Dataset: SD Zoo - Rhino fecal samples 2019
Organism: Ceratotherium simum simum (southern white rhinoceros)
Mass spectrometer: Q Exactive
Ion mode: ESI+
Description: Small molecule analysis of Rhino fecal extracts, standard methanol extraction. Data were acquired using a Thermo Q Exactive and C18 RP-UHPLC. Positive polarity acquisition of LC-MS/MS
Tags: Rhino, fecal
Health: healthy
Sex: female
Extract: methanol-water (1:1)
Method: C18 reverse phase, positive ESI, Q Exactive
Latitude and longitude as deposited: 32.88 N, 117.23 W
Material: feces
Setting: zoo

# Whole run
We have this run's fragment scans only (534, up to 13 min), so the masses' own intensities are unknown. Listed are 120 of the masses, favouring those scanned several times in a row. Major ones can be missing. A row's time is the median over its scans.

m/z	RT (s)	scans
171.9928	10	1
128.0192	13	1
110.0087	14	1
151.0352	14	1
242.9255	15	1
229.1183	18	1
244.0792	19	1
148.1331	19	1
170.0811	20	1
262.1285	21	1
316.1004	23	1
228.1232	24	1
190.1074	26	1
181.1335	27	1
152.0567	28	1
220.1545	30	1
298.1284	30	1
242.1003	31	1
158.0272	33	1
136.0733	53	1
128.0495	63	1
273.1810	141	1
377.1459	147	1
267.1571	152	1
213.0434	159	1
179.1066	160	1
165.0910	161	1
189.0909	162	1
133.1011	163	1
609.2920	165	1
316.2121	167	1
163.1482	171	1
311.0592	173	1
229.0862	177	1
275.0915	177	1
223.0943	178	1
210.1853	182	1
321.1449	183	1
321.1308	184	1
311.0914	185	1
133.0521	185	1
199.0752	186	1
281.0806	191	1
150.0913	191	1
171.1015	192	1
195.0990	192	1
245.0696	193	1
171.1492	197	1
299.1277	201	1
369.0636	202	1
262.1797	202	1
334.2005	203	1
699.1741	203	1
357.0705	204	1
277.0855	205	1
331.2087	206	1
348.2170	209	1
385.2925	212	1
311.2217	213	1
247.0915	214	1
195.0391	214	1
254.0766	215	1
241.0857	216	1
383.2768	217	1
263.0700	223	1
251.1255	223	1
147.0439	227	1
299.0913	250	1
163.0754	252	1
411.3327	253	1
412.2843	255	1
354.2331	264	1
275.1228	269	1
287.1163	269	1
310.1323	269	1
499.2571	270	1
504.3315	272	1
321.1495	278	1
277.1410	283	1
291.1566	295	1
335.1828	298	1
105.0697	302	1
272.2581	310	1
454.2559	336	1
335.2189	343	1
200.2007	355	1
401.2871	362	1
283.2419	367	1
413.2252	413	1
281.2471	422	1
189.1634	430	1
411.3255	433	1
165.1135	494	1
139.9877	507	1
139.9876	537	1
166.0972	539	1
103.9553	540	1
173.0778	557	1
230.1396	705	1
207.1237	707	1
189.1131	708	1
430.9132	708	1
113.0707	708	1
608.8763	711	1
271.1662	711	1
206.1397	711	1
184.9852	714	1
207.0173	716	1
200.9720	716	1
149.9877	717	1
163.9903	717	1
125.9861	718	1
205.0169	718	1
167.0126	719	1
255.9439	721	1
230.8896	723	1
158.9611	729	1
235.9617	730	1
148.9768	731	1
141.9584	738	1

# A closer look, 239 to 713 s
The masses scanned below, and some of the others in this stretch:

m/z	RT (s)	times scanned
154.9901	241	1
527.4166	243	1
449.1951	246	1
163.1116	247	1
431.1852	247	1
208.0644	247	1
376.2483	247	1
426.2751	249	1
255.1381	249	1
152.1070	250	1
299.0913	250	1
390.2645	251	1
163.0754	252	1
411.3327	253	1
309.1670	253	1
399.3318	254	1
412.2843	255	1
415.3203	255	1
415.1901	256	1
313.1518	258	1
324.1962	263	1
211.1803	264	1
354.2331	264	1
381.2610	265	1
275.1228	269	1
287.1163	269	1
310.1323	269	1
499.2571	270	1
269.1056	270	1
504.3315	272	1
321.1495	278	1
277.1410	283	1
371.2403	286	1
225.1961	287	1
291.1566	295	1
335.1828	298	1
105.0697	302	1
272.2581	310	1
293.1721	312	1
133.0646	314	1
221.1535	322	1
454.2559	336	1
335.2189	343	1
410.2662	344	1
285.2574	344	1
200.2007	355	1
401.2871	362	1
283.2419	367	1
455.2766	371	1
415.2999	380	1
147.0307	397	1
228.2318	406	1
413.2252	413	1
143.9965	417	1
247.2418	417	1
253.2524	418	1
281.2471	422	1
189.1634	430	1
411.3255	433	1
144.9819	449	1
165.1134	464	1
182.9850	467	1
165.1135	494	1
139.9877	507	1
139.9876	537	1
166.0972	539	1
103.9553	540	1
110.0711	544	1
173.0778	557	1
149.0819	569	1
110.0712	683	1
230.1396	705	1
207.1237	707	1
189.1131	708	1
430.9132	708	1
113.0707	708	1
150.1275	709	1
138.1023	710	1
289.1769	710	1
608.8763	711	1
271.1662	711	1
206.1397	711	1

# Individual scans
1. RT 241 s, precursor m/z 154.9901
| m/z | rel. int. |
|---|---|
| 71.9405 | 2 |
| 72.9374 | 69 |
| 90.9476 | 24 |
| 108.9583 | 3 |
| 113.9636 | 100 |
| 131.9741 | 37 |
Likely inorganic or metal-containing ion.

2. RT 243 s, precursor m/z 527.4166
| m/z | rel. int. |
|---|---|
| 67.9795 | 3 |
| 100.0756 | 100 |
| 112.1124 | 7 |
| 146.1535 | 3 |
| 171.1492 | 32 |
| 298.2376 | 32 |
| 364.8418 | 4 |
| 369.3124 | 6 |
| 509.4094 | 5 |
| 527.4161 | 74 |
Fragments with one fitting formula: 171.1492 C9H19N2O+, 112.1124 C7H14N+, 100.0756 C5H10NO+. Ranked ion formulas (unconfirmed): C28H55N4O5+ 0.45.

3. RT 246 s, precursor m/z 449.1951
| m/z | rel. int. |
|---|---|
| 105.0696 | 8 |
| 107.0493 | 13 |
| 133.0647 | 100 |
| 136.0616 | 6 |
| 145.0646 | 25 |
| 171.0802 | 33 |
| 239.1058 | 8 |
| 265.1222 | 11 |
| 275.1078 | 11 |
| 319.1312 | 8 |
C27H29O6+; most likely C27H28O6 as [M+H]+. No structure assigned.
Peak assignments: 105.0696 = C8H9+ | 107.0493 = C7H7O+ | 133.0647 = C9H9O+ | 145.0646 = C10H9O+ | 171.0802 = C12H11O+ | 239.1058 = C16H15O2+ | 265.1222 = C18H17O2+ loss of C9H12O4

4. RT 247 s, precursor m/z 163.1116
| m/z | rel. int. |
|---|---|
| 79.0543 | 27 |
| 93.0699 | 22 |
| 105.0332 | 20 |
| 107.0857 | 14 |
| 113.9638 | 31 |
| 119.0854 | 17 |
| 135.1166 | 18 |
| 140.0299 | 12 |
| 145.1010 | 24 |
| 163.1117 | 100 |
The ion is C11H15O+.
Peak assignments: 79.0543 = C6H7+ loss of C5H8O | 93.0699 = C7H9+ loss of C4H6O | 105.0332 = C7H5O+ loss of C4H10 | 107.0857 = C8H11+ loss of C3H4O | 119.0854 = C9H11+ loss of C2H4O | 135.1166 = C10H15+ loss of CO | 145.1010 = C11H13+ loss of H2O | 163.1117 = C11H15O+ precursor

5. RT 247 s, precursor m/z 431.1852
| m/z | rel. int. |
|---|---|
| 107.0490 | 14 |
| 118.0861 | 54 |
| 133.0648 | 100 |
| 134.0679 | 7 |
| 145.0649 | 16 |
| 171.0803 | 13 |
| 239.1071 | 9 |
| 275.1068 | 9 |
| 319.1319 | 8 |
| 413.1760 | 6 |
The ion is C27H27O5+. This scan alone may not settle the call.
Peak assignments: 107.0490 = C7H7O+ | 133.0648 = C9H9O+ | 145.0649 = C10H9O+ | 171.0803 = C12H11O+ | 239.1071 = C16H15O2+ loss of C11H12O3 | 275.1068 = C19H15O2+ loss of C8H12O3 | 319.1319 = C21H19O3+ loss of C6H8O2 | 413.1760 = C27H25O4+ loss of H2O

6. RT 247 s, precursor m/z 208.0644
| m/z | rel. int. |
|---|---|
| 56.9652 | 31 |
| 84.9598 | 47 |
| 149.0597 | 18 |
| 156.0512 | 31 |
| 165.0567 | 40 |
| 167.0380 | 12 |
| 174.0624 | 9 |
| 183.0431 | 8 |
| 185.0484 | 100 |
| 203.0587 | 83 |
Likely calcium adduct ion: CaC9H14NO2+.

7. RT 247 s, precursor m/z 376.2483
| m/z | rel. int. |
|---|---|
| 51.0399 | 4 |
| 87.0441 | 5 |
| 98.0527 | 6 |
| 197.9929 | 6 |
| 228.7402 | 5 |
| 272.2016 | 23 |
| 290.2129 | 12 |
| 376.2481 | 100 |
Ion formula probably C22H34NO4+. This scan alone may not settle the call.

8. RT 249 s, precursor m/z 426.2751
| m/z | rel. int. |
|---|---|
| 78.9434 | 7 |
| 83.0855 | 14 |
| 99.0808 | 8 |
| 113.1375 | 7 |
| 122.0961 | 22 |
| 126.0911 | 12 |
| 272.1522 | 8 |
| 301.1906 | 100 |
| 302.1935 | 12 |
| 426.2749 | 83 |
Ion formula probably C25H36N3O3+.
Peak assignments: 83.0855 = C6H11+ | 99.0808 = C6H11O+ | 122.0961 = C8H12N+ | 126.0911 = C7H12NO+ | 301.1906 = C18H25N2O2+ loss of C7H11NO | 426.2749 = C25H36N3O3+ precursor

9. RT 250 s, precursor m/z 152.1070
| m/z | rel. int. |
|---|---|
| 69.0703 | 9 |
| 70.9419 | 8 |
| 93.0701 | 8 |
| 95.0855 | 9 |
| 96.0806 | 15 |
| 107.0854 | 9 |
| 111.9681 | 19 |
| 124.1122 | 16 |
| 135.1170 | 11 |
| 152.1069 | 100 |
The ion is C9H14NO+.
Peak assignments: 69.0703 = C5H9+ loss of C4H5NO | 93.0701 = C7H9+ loss of C2H5NO | 95.0855 = C7H11+ loss of C2H3NO | 96.0806 = C6H10N+ loss of C3H4O | 107.0854 = C8H11+ loss of CH3NO | 124.1122 = C8H14N+ loss of CO | 152.1069 = C9H14NO+ precursor

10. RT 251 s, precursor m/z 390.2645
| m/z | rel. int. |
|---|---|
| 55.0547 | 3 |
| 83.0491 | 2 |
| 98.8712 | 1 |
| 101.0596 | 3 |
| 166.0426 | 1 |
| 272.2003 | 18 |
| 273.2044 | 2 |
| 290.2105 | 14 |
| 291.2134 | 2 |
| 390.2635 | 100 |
The ion is C23H36NO4+. This scan alone may not settle the call.
Peak assignments: 55.0547 = C4H7+ | 83.0491 = C5H7O+ | 101.0596 = C5H9O2+ | 272.2003 = C18H26NO+ loss of C5H10O3 | 290.2105 = C18H28NO2+ loss of C5H8O2 | 390.2635 = C23H36NO4+ precursor

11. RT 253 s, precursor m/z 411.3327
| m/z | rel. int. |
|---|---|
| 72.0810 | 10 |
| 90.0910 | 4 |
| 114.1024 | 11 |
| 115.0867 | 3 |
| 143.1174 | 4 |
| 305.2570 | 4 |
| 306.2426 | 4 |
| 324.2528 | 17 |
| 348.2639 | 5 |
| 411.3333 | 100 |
C22H43N4O3+; most likely C22H42N4O3 as [M+H]+. No structure assigned.
Peak assignments: 72.0810 = C4H10N+ | 90.0910 = C4H12NO+ | 114.1024 = C5H12N3+ | 115.0867 = C5H11N2O+ | 143.1174 = C7H15N2O+ | 306.2426 = C19H32NO2+ loss of C3H11N3O | 324.2528 = C19H34NO3+ loss of C3H9N3 | 348.2639 = C20H34N3O2+ | 411.3333 = C22H43N4O3+ precursor

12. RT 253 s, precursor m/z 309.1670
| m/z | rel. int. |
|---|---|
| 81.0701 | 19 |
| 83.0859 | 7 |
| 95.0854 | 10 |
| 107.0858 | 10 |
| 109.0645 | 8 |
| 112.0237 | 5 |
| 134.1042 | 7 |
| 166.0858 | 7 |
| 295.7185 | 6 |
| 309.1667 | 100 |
Ion formula probably C15H26NaO5+. This scan alone may not settle the call.
Peak assignments: 81.0701 = C6H9+ | 83.0859 = C6H11+ | 95.0854 = C7H11+ | 107.0858 = C8H11+ | 109.0645 = C7H9O+ | 309.1667 = C15H26NaO5+ precursor

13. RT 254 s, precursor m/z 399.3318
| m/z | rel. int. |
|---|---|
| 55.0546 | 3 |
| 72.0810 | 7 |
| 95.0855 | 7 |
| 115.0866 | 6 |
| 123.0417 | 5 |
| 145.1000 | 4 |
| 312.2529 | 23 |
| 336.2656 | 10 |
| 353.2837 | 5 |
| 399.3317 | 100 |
C21H43N4O3+; most likely C21H42N4O3 as [M+H]+. No structure assigned. This scan alone may not settle the call.
Peak assignments: 55.0546 = C4H7+ | 72.0810 = C4H10N+ | 95.0855 = C7H11+ | 115.0866 = C5H11N2O+ | 123.0417 = C5H5N3O+• | 312.2529 = C18H34NO3+ loss of C3H9N3 | 399.3317 = C21H43N4O3+ precursor

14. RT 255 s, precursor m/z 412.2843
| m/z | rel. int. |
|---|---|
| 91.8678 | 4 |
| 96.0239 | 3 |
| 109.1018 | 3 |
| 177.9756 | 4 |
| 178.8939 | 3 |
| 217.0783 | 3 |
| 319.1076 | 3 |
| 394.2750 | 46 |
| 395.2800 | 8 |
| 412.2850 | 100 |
C26H38NO3+; most likely C26H37NO3 as [M+H]+. No structure assigned.
Ranked candidates for C26H37NO3 [M+H]+: Dysolenticin J, CC1(C)C(O)CCC2(C)C3CCC4(C)C(C5=CC(=O)NC5=O)CCC4(C)C3=CCC12: 0.21 | C=C1CCCC2(C)CC3OC(=O)C(CN(CC)CC(C)(O)c4ccccc4)C3CC12: 0.10 | other: 0.69
Peak assignments: 109.1018 = C8H13+ | 394.2750 = C26H36NO2+ loss of H2O | 412.2850 = C26H38NO3+ precursor

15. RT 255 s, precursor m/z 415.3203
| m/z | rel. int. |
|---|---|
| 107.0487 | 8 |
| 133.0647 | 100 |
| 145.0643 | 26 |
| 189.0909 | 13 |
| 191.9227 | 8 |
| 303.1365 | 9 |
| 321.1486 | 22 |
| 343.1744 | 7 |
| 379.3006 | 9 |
The ion is C27H43O3+.
Peak assignments: 107.0487 = C7H7O+ | 133.0647 = C9H9O+ | 145.0643 = C10H9O+ | 189.0909 = C12H13O2+ | 379.3006 = C27H39O+ loss of 2 H2O

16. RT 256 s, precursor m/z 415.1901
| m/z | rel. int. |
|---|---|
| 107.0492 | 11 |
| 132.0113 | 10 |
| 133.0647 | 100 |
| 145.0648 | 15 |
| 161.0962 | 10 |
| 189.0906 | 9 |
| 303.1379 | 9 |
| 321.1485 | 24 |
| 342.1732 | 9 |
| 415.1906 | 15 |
Ion formula probably C27H27O4+. This ion alone may not settle the call.
Peak assignments: 107.0492 = C7H7O+ | 133.0647 = C9H9O+ | 145.0648 = C10H9O+ | 161.0962 = C11H13O+ | 189.0906 = C12H13O2+ | 303.1379 = C21H19O2+ loss of C6H8O2 | 321.1485 = C21H21O3+ loss of C6H6O | 415.1906 = C27H27O4+ precursor

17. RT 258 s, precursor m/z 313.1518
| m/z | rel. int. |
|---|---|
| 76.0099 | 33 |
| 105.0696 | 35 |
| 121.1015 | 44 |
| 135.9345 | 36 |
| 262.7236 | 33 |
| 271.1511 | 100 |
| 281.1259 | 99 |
Ion formula probably C16H22N2NaO3+. This scan alone may not settle the call.

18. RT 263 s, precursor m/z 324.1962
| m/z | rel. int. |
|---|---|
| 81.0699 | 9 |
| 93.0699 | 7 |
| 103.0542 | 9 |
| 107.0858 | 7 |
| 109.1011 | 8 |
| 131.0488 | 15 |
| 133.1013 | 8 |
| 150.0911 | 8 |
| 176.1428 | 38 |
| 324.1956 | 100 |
The ion is C21H26NO2+. This scan alone may not settle the call.
Peak assignments: 81.0699 = C6H9+ | 93.0699 = C7H9+ | 103.0542 = C8H7+ | 107.0858 = C8H11+ | 109.1011 = C8H13+ | 131.0488 = C9H7O+ loss of C12H19NO | 133.1013 = C10H13+ loss of C11H13NO2 | 150.0911 = C9H12NO+ loss of C12H14O | 176.1428 = C12H18N+ loss of C9H8O2 | 324.1956 = C21H26NO2+ precursor

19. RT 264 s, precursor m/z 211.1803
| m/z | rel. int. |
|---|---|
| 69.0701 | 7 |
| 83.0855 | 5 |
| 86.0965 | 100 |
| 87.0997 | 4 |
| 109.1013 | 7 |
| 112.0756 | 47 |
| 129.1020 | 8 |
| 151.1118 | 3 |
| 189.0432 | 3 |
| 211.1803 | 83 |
Likely N-cyclohexylpiperidine-1-carboxamide, O=C(NC1CCCCC1)N1CCCCC1 (C12H22N2O, [M+H]+).
Ranked candidates for C12H22N2O [M+H]+: N-cyclohexylpiperidine-1-carboxamide, O=C(NC1CCCCC1)N1CCCCC1: 0.72 | other: 0.28
Peak assignments: 69.0701 = C5H9+ loss of C7H14N2O | 83.0855 = C6H11+ (piece *C1CCCCC1) | 86.0965 = C5H12N+ (piece *N1CCCCC1) | 109.1013 = C8H13+ loss of C4H10N2O | 112.0756 = C6H10NO+ (piece *C(=O)N1CCCCC1) | 129.1020 = C6H13N2O+ (piece *NC(=O)N1CCCCC1) | 211.1803 = C12H23N2O+ precursor

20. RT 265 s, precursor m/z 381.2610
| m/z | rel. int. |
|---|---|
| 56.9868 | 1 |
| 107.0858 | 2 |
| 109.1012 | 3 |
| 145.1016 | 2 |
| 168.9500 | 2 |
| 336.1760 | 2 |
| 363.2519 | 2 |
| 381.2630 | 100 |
Ion formula probably C20H38NaO5+.

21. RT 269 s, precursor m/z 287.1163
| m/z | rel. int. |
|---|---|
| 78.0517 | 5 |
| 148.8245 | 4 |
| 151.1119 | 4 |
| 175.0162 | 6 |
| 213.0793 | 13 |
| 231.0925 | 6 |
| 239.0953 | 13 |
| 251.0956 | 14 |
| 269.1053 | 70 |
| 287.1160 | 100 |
Likely metal adduct ion.

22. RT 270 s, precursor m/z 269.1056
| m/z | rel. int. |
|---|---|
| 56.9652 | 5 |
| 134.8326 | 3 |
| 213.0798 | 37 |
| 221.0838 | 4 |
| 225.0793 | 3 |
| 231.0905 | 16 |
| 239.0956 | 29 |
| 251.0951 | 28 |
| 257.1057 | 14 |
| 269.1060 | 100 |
Likely metal adduct ion.

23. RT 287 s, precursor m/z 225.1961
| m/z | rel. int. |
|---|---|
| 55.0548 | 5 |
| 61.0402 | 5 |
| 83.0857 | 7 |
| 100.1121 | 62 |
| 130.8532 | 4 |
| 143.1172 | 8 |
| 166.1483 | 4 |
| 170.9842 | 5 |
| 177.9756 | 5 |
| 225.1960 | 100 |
Dicyclohexylurea, O=C(NC1CCCCC1)NC1CCCCC1; C13H24N2O, [M+H]+. No standard was run. Class: Organic carbonic acids and derivatives.
Ranked candidates for C13H24N2O [M+H]+: Dicyclohexylurea, O=C(NC1CCCCC1)NC1CCCCC1: 0.96 | other: 0.04
Peak assignments: 55.0548 = C4H7+ loss of C9H18N2O | 83.0857 = C6H11+ (piece *C1CCCCC1) | 100.1121 = C6H14N+ (piece *NC1CCCCC1) | 143.1172 = C7H15N2O+ (piece *NC(=O)NC1CCCCC1) | 225.1960 = C13H25N2O+ precursor

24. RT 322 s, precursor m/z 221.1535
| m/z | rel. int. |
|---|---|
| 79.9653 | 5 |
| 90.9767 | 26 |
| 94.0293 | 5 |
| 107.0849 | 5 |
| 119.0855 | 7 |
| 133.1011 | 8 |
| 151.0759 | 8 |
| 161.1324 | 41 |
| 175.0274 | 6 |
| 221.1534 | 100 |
The ion is C14H21O2+.
Peak assignments: 107.0849 = C8H11+ loss of C6H10O2 | 119.0855 = C9H11+ loss of C5H10O2 | 133.1011 = C10H13+ loss of C4H8O2 | 151.0759 = C9H11O2+ loss of C5H10 | 161.1324 = C12H17+ loss of C2H4O2 | 221.1534 = C14H21O2+ precursor

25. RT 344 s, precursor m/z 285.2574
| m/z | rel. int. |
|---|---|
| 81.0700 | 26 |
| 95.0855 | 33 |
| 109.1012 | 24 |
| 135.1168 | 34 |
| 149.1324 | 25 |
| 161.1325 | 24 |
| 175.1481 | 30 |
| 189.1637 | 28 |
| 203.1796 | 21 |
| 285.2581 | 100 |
The ion is C21H33+.
Ranked candidates: pregnanediol, CC(O)C1CCC2C3CCC4CC(O)CCC4(C)C3CCC12C as [M+H-2H2O]+: 0.41 | 5alpha-pregnene-3beta-ol, C=CC1CCC2C3CCC4CC(O)CCC4(C)C3CCC12C as [M+H-H2O]+: 0.04 | other: 0.55
Peak assignments: 81.0700 = C6H9+ | 95.0855 = C7H11+ loss of C14H22 | 109.1012 = C8H13+ loss of C13H20 | 135.1168 = C10H15+ loss of C11H18 | 149.1324 = C11H17+ loss of C10H16 | 161.1325 = C12H17+ loss of C9H16 | 175.1481 = C13H19+ loss of C8H14 | 189.1637 = C14H21+ loss of C7H12 | 203.1796 = C15H23+ loss of C6H10 | 285.2581 = C21H33+ precursor

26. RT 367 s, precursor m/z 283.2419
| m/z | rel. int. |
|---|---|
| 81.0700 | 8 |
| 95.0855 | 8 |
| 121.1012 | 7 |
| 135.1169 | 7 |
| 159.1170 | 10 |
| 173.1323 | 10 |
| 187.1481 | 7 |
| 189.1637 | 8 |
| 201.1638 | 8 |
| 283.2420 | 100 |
The ion is C21H31+.
Ranked candidates for C21H34O2 [M+H-2H2O]+: C=CC1CCC2C3C(O)CC4CC(O)CCC4(C)C3CCC12C: 0.16 | C=CC1CCC2C3CCC4CC(O)CCC4(C)C3CC(O)C12C: 0.09 | other: 0.75
Peak assignments: 81.0700 = C6H9+ | 95.0855 = C7H11+ loss of C14H20 | 121.1012 = C9H13+ loss of C12H18 | 135.1169 = C10H15+ loss of C11H16 | 159.1170 = C12H15+ loss of C9H16 | 173.1323 = C13H17+ loss of C8H14 | 187.1481 = C14H19+ loss of C7H12 | 189.1637 = C14H21+ loss of C7H10 | 201.1638 = C15H21+ loss of C6H10 | 283.2420 = C21H31+ precursor

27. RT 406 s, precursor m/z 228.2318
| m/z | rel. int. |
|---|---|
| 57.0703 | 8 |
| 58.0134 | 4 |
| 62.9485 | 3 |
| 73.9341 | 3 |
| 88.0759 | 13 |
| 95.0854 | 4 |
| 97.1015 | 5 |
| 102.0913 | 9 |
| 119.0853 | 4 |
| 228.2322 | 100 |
[M+H]+ of C14H29NO: Tetradecanamide, CCCCCCCCCCCCCC(N)=O, or an isomer much like it. Class: Fatty Acyls.
Peak assignments: 57.0703 = C4H9+ loss of C10H21NO | 88.0759 = C4H10NO+ loss of C10H20 | 95.0854 = C7H11+ | 97.1015 = C7H13+ loss of C7H17NO | 102.0913 = C5H12NO+ loss of C9H18 | 228.2322 = C14H30NO+ precursor

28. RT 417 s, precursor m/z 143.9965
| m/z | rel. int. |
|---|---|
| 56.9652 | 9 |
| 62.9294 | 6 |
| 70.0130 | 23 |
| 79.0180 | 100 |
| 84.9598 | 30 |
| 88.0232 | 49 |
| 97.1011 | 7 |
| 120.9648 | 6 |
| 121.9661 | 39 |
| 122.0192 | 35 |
Fragments with one fitting formula: 79.0180 C5H3O+.

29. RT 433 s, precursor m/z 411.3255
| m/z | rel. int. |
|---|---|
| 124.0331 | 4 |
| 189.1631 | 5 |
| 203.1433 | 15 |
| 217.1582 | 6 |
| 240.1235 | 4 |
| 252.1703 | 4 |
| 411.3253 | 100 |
Ion formula probably C28H43O2+.
Peak assignments: 189.1631 = C14H21+ | 203.1433 = C14H19O+ | 217.1582 = C15H21O+ loss of C13H22O | 411.3253 = C28H43O2+ precursor

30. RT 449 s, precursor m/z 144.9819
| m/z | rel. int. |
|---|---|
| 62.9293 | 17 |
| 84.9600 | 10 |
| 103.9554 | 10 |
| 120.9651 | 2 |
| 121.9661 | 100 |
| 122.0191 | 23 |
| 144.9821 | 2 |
Likely inorganic or metal-containing ion.

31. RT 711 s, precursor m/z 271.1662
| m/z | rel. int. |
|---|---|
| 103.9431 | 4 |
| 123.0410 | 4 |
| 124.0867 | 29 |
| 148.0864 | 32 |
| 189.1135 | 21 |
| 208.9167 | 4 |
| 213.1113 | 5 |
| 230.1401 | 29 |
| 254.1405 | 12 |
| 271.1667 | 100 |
Ion formula probably C14H19N6+.
Peak assignments: 124.0867 = C6H10N3+ loss of C8H9N3 | 148.0864 = C8H10N3+ loss of C6H9N3 | 189.1135 = C10H13N4+ loss of C4H6N2 | 230.1401 = C12H16N5+ loss of C2H3N | 254.1405 = C14H16N5+ loss of NH3 | 271.1667 = C14H19N6+ precursor

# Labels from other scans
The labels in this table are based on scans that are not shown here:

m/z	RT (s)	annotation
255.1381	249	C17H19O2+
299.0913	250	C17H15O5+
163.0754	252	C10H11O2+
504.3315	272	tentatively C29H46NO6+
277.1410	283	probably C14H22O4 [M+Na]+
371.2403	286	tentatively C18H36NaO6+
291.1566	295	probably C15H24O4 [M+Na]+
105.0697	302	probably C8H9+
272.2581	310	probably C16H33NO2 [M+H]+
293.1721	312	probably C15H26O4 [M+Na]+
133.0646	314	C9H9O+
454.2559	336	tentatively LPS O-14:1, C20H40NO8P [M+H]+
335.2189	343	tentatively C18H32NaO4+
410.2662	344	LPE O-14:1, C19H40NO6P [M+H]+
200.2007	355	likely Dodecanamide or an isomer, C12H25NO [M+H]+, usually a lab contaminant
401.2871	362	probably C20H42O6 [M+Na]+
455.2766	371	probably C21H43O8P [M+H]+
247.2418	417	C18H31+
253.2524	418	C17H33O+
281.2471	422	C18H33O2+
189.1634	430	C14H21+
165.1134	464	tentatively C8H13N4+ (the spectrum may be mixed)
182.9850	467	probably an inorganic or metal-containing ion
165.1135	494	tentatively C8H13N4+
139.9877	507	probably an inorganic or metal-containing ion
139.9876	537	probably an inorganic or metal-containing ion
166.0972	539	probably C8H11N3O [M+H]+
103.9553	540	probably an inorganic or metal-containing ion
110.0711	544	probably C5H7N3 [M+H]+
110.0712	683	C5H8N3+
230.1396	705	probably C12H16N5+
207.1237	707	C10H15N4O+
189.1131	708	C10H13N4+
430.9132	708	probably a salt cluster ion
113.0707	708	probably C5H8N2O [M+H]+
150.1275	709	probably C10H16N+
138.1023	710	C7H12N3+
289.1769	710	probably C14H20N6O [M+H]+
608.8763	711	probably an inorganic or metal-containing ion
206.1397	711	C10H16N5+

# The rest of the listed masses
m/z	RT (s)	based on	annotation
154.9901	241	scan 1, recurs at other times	probably an inorganic or metal-containing ion (perhaps background, or a peak's tail)
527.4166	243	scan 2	unknown
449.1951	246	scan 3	probably C27H28O6 [M+H]+
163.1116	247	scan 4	C11H15O+
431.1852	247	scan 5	probably C27H27O5+
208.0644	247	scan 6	probably a calcium adduct ion
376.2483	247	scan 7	tentatively C22H34NO4+
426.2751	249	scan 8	tentatively C25H36N3O3+
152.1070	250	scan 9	C9H14NO+
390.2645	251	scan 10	probably C23H36NO4+
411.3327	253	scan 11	probably C22H42N4O3 [M+H]+
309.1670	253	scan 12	tentatively C15H26NaO5+
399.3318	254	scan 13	probably C21H42N4O3 [M+H]+
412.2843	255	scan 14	probably C26H37NO3 [M+H]+
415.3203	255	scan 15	C27H43O3+
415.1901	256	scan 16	tentatively C27H27O4+
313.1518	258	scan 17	tentatively C16H22N2NaO3+
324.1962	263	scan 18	probably C21H26NO2+
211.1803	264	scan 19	likely N-cyclohexylpiperidine-1-carboxamide, C12H22N2O [M+H]+, usually a lab contaminant
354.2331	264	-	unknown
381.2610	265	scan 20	tentatively C20H38NaO5+
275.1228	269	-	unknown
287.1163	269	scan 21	probably a metal adduct ion
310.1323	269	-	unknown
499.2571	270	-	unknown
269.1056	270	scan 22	probably a metal adduct ion
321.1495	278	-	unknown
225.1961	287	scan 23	Dicyclohexylurea, C13H24N2O [M+H]+, usually a lab contaminant
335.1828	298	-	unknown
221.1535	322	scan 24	C14H21O2+
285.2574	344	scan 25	C21H33+
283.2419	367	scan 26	C21H31+
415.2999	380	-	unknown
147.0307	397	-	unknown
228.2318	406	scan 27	Tetradecanamide or an isomer, C14H29NO [M+H]+, usually a lab contaminant
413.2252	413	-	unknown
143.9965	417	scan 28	unknown
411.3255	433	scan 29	tentatively C28H43O2+
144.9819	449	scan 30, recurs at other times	probably an inorganic or metal-containing ion (perhaps background, or a peak's tail)
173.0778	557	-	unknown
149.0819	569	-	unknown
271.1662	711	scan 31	tentatively C14H19N6+